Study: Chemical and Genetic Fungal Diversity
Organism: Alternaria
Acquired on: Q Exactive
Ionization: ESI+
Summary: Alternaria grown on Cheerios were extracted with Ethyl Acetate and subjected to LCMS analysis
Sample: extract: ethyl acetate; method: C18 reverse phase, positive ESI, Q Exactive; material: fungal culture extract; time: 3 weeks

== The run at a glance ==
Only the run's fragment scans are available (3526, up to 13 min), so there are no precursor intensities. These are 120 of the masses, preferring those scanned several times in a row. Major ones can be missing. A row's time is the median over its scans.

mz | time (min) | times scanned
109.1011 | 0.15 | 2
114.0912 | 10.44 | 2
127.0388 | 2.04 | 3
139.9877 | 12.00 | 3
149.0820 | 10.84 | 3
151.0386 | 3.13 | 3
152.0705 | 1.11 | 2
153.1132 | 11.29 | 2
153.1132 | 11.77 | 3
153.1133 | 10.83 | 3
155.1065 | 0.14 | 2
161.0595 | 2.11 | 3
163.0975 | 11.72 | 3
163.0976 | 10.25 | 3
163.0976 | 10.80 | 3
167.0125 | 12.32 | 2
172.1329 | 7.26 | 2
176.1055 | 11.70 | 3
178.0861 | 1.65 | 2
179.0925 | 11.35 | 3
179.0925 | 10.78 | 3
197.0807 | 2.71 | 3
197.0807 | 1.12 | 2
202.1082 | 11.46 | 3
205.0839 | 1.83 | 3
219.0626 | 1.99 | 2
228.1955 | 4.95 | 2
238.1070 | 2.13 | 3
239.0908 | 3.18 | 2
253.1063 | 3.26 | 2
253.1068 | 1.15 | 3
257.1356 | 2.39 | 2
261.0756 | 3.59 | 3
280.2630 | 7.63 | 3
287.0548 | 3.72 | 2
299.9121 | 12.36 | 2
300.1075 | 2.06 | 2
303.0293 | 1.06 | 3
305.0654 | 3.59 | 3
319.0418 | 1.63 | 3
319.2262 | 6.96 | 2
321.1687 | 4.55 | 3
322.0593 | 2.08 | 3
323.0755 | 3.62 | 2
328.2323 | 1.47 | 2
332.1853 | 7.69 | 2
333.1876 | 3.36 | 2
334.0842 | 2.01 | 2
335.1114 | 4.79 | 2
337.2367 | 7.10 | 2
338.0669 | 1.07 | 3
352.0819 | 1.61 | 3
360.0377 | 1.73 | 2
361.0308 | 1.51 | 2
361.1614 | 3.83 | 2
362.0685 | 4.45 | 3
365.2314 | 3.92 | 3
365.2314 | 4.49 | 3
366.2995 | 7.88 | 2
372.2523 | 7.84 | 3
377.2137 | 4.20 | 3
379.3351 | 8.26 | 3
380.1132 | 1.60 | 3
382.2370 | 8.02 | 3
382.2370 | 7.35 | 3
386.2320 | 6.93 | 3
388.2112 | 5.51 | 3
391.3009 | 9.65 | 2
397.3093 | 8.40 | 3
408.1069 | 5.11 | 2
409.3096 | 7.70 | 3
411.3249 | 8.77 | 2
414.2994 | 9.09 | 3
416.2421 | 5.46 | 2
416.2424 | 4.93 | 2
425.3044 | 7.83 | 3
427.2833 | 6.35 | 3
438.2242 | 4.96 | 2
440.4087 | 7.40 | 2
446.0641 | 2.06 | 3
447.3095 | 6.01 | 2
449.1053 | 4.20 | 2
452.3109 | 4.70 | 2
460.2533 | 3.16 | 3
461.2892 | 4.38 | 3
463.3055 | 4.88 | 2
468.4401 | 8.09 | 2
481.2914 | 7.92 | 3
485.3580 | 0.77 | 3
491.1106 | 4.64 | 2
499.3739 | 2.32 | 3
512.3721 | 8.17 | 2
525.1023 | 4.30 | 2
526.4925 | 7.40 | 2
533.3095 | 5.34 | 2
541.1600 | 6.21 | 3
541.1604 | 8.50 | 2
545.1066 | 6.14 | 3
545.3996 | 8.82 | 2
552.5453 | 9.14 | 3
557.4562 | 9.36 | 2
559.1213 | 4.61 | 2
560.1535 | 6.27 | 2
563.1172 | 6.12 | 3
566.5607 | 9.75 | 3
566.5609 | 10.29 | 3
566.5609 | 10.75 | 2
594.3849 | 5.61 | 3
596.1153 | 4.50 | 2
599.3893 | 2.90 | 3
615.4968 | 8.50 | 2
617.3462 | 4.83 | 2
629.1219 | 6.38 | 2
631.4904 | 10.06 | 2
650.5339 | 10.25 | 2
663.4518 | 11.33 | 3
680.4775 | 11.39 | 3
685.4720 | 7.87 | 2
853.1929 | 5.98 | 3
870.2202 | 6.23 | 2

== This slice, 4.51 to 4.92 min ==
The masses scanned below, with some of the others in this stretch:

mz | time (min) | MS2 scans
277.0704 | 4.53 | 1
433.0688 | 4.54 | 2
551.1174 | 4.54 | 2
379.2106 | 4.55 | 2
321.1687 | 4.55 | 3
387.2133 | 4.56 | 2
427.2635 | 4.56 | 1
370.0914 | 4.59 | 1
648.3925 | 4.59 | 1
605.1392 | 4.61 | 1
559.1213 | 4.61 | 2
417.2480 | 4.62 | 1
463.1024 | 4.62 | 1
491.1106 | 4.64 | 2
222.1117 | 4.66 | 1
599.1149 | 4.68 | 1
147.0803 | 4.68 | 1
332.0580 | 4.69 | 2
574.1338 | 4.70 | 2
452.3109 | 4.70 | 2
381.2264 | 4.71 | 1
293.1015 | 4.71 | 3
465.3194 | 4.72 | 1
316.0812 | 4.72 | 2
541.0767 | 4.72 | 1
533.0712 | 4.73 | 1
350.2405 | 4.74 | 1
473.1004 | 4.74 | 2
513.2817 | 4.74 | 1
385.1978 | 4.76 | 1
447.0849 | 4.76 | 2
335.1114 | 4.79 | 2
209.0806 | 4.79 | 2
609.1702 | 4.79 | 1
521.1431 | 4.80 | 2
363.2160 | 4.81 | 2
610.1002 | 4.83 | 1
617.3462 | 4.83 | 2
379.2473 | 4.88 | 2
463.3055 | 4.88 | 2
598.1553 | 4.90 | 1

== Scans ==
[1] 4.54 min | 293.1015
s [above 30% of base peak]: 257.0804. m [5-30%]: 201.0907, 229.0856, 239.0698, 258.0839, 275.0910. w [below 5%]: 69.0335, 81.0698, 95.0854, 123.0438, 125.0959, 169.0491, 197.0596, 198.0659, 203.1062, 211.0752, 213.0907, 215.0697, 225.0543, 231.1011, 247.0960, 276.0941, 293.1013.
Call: Altenuene, C15H16O6, [M+H]+, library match (level 2). SMILES COc1cc(O)c2c(c1)C1=CC(O)C(O)CC1(C)OC2=O A positional isomer or stereoisomer could give the same spectrum.
Annotated peaks:
- 293.1013: precursor
- 275.0910: C15H15O5+ loss of H2O
- 257.0804: C15H13O4+ loss of 2 H2O
- 247.0960: C14H15O4+ loss of CH2O2
- 239.0698: C15H11O3+ loss of 3 H2O
- 231.1011: C14H15O3+ loss of CH2O3
- 229.0856: C14H13O3+ loss of CH2O2 + H2O
- 225.0543: C14H9O3+
- 215.0697: C13H11O3+ loss of C2H6O3
- 213.0907: C14H13O2+ loss of CH4O4
- 211.0752: C14H11O2+
- 203.1062: C13H15O2+ loss of C2H2O4
- 201.0907: C13H13O2+ loss of C2H4O4
- 197.0596: C13H9O2+

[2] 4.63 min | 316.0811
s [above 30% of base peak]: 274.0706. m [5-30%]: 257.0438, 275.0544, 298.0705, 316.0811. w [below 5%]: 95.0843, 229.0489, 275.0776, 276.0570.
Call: Tentative composition C16H14NO6+.
Annotated peaks:
- 316.0811: precursor
- 298.0705: C16H12NO5+ loss of H2O
- 275.0544: C14H11O6+ loss of C2H3N
- 274.0706: C14H12NO5+ loss of C2H2O
- 257.0438: C14H9O5+ loss of C2H5NO

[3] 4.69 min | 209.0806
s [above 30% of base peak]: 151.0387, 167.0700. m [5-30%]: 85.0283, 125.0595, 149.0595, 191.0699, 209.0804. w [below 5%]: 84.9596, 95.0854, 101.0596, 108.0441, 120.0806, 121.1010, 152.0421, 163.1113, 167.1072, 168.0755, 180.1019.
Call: The ion is C11H13O4+.
Annotated peaks:
- 209.0804: precursor
- 191.0699: C11H11O3+ loss of H2O
- 167.0700: C9H11O3+ loss of C2H2O
- 151.0387: C8H7O3+ loss of C3H6O
- 149.0595: C9H9O2+ loss of C2H4O2
- 125.0595: C7H9O2+ loss of C4H4O2
- 85.0283: C4H5O2+

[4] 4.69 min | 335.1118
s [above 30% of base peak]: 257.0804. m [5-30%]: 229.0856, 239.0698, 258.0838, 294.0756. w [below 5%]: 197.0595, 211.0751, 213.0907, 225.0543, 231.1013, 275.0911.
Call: Likely formula C17H18O7 ([M+H]+, ion C17H19O7+).
Annotated peaks:
- 257.0804: C15H13O4+ loss of C2H6O3
- 239.0698: C15H11O3+
- 229.0856: C14H13O3+

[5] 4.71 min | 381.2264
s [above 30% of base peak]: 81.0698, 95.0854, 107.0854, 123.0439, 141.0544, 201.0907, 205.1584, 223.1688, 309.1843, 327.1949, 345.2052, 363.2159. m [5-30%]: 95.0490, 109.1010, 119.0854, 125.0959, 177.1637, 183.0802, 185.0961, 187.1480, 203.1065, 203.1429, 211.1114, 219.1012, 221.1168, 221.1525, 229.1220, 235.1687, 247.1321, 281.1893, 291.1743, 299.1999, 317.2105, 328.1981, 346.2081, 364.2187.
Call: The ion is C21H33O6+.
Annotated peaks:
- 363.2159: C21H31O5+ loss of H2O
- 345.2052: C21H29O4+ loss of 2 H2O
- 327.1949: C21H27O3+ loss of 3 H2O
- 317.2105: C20H29O3+ loss of CH2O2 + H2O
- 309.1843: C21H25O2+
- 299.1999: C20H27O2+
- 291.1743: C21H23O+
- 281.1893: C20H25O+
- 247.1321: C15H19O3+
- 235.1687: C15H23O2+
- 223.1688: C14H23O2+
- 221.1525: C14H21O2+
- 221.1168: C13H17O3+
- 219.1012: C13H15O3+
- 205.1584: C14H21O+
- 203.1429: C14H19O+
- 203.1065: C13H15O2+
- 201.0907: C13H13O2+
- 187.1480: C14H19+
- 185.0961: C13H13O+
- 183.0802: C13H11O+
- 177.1637: C13H21+
- 141.0544: C7H9O3+
- 125.0959: C8H13O+
- 123.0439: C7H7O2+
- 119.0854: C9H11+
- 109.1010: C8H13+
- 107.0854: C8H11+
- 95.0854: C7H11+
- 95.0490: C6H7O+
- 81.0698: C6H9+

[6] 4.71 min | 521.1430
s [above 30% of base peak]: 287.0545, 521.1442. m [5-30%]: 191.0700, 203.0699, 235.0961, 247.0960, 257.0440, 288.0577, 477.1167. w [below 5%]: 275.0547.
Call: Tentative composition C28H25O10+.
Annotated peaks:
- 521.1442: precursor
- 477.1167: C26H21O9+ loss of C2H4O
- 287.0545: C15H11O6+
- 257.0440: C14H9O5+
- 247.0960: C14H15O4+
- 235.0961: C13H15O4+
- 203.0699: C12H11O3+
- 191.0700: C11H11O3+

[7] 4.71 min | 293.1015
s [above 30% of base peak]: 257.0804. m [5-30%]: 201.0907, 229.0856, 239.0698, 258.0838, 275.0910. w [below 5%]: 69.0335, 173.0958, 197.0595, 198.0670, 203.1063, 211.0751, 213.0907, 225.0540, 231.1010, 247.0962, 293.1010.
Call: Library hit: Altenuene; C15H16O6; [M+H]+; COc1cc(O)c2c(c1)C1=CC(O)C(O)CC1(C)OC2=O.
Annotated peaks:
- 293.1010: precursor
- 275.0910: C15H15O5+ loss of H2O
- 257.0804: C15H13O4+ loss of 2 H2O
- 247.0962: C14H15O4+ loss of CH2O2
- 239.0698: C15H11O3+ loss of 3 H2O
- 231.1010: C14H15O3+ loss of CH2O3
- 229.0856: C14H13O3+ loss of CH2O2 + H2O
- 225.0540: C14H9O3+
- 213.0907: C14H13O2+ loss of CH4O4
- 211.0751: C14H11O2+
- 203.1063: C13H15O2+ loss of C2H2O4
- 201.0907: C13H13O2+ loss of C2H4O4
- 197.0595: C13H9O2+

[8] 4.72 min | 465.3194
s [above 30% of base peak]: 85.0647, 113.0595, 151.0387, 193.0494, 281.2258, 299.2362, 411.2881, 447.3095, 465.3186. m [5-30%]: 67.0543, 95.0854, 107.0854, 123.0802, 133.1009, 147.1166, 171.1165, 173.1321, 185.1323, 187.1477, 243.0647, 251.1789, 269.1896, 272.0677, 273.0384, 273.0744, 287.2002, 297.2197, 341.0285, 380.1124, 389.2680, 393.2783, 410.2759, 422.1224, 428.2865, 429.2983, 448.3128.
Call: The ion is C27H45O6+.
Annotated peaks:
- 465.3186: precursor
- 447.3095: C27H43O5+ loss of H2O
- 429.2983: C27H41O4+ loss of 2 H2O
- 411.2881: C27H39O3+ loss of 3 H2O
- 393.2783: C27H37O2+
- 389.2680: C24H37O4+ loss of C3H8O2
- 299.2362: C21H31O+
- 287.2002: C19H27O2+
- 251.1789: C19H23+
- 193.0494: C10H9O4+
- 187.1477: C14H19+
- 185.1323: C14H17+
- 173.1321: C13H17+
- 171.1165: C13H15+
- 151.0387: C8H7O3+
- 147.1166: C11H15+
- 133.1009: C10H13+
- 123.0802: C8H11O+
- 113.0595: C6H9O2+
- 107.0854: C8H11+
- 95.0854: C7H11+
- 85.0647: C5H9O+
- 67.0543: C5H7+

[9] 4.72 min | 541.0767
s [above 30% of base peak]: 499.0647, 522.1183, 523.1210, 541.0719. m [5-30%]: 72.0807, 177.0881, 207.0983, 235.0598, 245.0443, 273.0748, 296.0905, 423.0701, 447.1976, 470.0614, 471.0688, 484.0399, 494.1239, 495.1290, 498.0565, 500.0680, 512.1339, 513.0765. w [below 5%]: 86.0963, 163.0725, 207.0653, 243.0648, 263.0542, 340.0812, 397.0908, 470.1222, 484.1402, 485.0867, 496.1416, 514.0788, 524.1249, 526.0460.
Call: Low-mass fragments fit 86.0963 C5H12N+, 72.0807 C4H10N+. No confident formula. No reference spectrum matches.

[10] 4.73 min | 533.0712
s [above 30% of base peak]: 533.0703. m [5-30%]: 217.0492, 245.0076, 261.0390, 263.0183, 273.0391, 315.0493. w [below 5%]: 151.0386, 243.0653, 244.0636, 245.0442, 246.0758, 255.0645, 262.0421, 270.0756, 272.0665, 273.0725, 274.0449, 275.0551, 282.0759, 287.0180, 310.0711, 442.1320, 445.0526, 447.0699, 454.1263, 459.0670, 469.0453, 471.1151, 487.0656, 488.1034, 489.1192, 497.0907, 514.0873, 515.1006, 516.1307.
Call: Likely formula C27H16O12 ([M+H]+, ion C27H17O12+).
Annotated peaks:
- 533.0703: precursor
- 487.0656: C26H15O10+ loss of CH2O2
- 447.0699: C24H15O9+ loss of C3H2O3
- 315.0493: C16H11O7+
- 273.0391: C14H9O6+
- 263.0183: C12H7O7+
- 261.0390: C13H9O6+
- 255.0645: C15H11O4+
- 245.0442: C13H9O5+
- 217.0492: C12H9O4+
- 151.0386: C8H7O3+

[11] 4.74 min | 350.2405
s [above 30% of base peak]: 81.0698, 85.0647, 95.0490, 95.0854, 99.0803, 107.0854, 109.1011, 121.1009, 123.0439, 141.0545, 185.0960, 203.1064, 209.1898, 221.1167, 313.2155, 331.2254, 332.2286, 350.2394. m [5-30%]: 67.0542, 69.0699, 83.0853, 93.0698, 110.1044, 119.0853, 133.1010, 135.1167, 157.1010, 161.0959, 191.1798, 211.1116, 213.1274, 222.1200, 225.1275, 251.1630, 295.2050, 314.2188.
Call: The ion is C21H33O4+. What was isolated is the M+1 isotope of that ion.

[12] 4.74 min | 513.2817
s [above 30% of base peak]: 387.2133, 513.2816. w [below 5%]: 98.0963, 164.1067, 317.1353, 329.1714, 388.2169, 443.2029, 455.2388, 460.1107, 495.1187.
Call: Likely formula C28H42O7 ([M+Na]+, ion C28H42NaO7+).
Annotated peaks:
- 513.2816: precursor
- 387.2133: C21H32NaO5+
- 317.1353: C16H22NaO5+

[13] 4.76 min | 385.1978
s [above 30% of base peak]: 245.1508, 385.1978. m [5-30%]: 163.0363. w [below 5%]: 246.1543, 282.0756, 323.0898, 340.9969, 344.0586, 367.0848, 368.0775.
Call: Tentative composition C21H30NaO5+. This scan alone may not settle the call.
Annotated peaks:
- 385.1978: precursor
- 245.1508: C14H22NaO2+
- 163.0363: C7H8NaO3+
Possible structures for C21H30O5 [M+Na]+ (probability):
- 18-hydroxycorticosterone, CC12CCC(=O)C=C1CCC1C2C(O)CC2(CO)C(C(=O)CO)CCC12 0.18
- other 0.82

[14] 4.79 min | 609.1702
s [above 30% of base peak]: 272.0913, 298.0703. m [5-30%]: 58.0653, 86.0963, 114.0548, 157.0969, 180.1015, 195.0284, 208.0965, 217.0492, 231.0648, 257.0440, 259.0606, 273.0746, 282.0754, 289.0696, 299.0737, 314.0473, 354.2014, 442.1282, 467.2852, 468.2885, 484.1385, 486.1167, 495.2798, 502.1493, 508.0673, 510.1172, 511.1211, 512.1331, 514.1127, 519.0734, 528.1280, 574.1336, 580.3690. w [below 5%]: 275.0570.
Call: Tentative composition C30H29N2O12+. Another ion of the same compound would help confirm this.
Annotated peaks:
- 574.1336: C30H24NO11+ loss of H2O + NH3
- 528.1280: C29H22NO9+
- 514.1127: C28H20NO9+
- 512.1331: C29H22NO8+
- 511.1211: C26H23O11+ loss of C4H6N2O
- 510.1172: C29H20NO8+
- 502.1493: C28H24NO8+
- 486.1167: C27H20NO8+
- 484.1385: C28H22NO7+
- 442.1282: C26H20NO6+
- 298.0703: C16H12NO5+
- 289.0696: C15H13O6+
- 282.0754: C16H12NO4+
- 273.0746: C15H13O5+
- 272.0913: C15H14NO4+
- 259.0606: C14H11O5+
- 257.0440: C14H9O5+
- 231.0648: C13H11O4+
- 217.0492: C12H9O4+
- 208.0965: C11H14NO3+
- 195.0284: C9H7O5+
- 180.1015: C10H14NO2+
- 157.0969: C7H13N2O2+
- 114.0548: C5H8NO2+
- 86.0963: C5H12N+
- 58.0653: C3H8N+

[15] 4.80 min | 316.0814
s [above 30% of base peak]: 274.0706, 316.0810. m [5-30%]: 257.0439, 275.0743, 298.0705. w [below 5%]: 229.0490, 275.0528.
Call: Tentative composition C16H14NO6+.
Annotated peaks:
- 316.0810: precursor
- 298.0705: C16H12NO5+ loss of H2O
- 274.0706: C14H12NO5+ loss of C2H2O
- 257.0439: C14H9O5+ loss of C2H5NO

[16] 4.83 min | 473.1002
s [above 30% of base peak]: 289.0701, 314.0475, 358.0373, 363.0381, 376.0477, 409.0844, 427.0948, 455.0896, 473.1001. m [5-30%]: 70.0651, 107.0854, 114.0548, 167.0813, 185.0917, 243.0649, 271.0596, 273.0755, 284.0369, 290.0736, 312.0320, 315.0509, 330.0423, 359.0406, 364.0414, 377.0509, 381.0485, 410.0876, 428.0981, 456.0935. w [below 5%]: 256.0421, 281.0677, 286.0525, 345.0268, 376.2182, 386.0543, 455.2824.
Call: Likely formula C22H20N2O8S ([M+H]+, ion C22H21N2O8S+).
Annotated peaks:
- 473.1001: precursor
- 455.0896: C22H19N2O7S+ loss of H2O
- 427.0948: C21H19N2O6S+ loss of CH2O2
- 409.0844: C21H17N2O5S+ loss of CH2O2 + H2O
- 376.0477: C17H14NO7S+ loss of C5H7NO
- 358.0373: C17H12NO6S+
- 330.0423: C16H12NO5S+
- 314.0475: C16H12NO4S+
- 312.0320: C16H10NO4S+
- 286.0525: C15H12NO3S+
- 284.0369: C15H10NO3S+
- 185.0917: C8H13N2O3+
- 167.0813: C8H11N2O2+
- 114.0548: C5H8NO2+
- 107.0854: C8H11+
- 70.0651: C4H8N+

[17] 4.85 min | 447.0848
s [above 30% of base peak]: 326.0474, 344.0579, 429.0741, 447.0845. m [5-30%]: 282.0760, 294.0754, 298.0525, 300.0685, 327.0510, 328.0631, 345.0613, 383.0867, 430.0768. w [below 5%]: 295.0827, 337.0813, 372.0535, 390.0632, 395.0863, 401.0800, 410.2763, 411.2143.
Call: Likely formula C20H18N2O8S ([M+H]+, ion C20H19N2O8S+). Class: Carboxylic acids and derivatives.
Annotated peaks:
- 447.0845: precursor
- 429.0741: C20H17N2O7S+ loss of H2O
- 383.0867: C19H15N2O7+ loss of CH4OS
- 344.0579: C17H14NO5S+
- 328.0631: C17H14NO4S+
- 326.0474: C17H12NO4S+
- 300.0685: C16H14NO3S+
- 298.0525: C16H12NO3S+
- 294.0754: C17H12NO4+
- 282.0760: C16H12NO4+

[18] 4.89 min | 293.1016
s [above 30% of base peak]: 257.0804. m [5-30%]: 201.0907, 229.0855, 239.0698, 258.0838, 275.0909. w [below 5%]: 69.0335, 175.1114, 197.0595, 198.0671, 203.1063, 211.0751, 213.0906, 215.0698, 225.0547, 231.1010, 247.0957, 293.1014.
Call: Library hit: Altenuene; C15H16O6; [M+H]+; COc1cc(O)c2c(c1)C1=CC(O)C(O)CC1(C)OC2=O. Regioisomers cannot be ruled out by MS2.
Annotated peaks:
- 293.1014: precursor
- 275.0909: C15H15O5+ loss of H2O
- 257.0804: C15H13O4+ loss of 2 H2O
- 247.0957: C14H15O4+ loss of CH2O2
- 239.0698: C15H11O3+ loss of 3 H2O
- 231.1010: C14H15O3+ loss of CH2O3
- 229.0855: C14H13O3+ loss of CH2O2 + H2O
- 225.0547: C14H9O3+
- 215.0698: C13H11O3+ loss of C2H6O3
- 213.0906: C14H13O2+ loss of CH4O4
- 211.0751: C14H11O2+
- 203.1063: C13H15O2+ loss of C2H2O4
- 201.0907: C13H13O2+ loss of C2H4O4
- 197.0595: C13H9O2+

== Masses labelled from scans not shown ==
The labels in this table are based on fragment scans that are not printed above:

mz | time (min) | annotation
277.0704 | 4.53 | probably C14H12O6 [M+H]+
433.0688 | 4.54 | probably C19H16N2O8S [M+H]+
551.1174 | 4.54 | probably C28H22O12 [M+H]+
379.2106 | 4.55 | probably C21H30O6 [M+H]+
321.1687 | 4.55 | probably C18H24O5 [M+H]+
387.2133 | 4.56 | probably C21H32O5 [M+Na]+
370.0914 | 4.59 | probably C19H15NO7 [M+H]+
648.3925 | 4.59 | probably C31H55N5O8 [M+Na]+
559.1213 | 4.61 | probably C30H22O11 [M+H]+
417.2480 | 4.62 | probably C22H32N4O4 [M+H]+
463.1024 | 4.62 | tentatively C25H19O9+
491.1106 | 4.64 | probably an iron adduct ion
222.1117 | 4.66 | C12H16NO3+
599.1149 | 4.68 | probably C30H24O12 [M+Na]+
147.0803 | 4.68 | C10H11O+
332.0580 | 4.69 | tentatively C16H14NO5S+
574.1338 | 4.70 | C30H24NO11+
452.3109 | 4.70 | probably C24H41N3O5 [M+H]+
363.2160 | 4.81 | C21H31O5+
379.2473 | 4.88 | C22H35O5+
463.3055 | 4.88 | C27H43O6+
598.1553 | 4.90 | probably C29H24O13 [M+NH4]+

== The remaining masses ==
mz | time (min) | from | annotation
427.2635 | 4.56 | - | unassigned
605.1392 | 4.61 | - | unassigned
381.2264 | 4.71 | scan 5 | C21H33O6+
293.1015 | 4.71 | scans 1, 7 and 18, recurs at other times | putatively Altenuene, C15H16O6 [M+H]+ (perhaps background, or a peak's tail)
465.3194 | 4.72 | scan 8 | C27H45O6+
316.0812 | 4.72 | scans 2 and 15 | tentatively C16H14NO6+
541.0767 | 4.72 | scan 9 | unassigned
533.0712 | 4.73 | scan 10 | probably C27H16O12 [M+H]+
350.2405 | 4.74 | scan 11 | perhaps an isotope peak of C21H33O4+
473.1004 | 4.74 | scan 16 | probably C22H20N2O8S [M+H]+
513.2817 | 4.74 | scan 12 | probably C28H42O7 [M+Na]+
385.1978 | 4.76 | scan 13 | tentatively C21H30NaO5+
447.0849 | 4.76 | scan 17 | probably C20H18N2O8S [M+H]+
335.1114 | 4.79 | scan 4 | probably C17H18O7 [M+H]+
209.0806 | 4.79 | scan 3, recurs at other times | C11H13O4+ (perhaps background, or a peak's tail)
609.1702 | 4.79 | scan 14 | tentatively C30H29N2O12+
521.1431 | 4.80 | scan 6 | tentatively C28H25O10+
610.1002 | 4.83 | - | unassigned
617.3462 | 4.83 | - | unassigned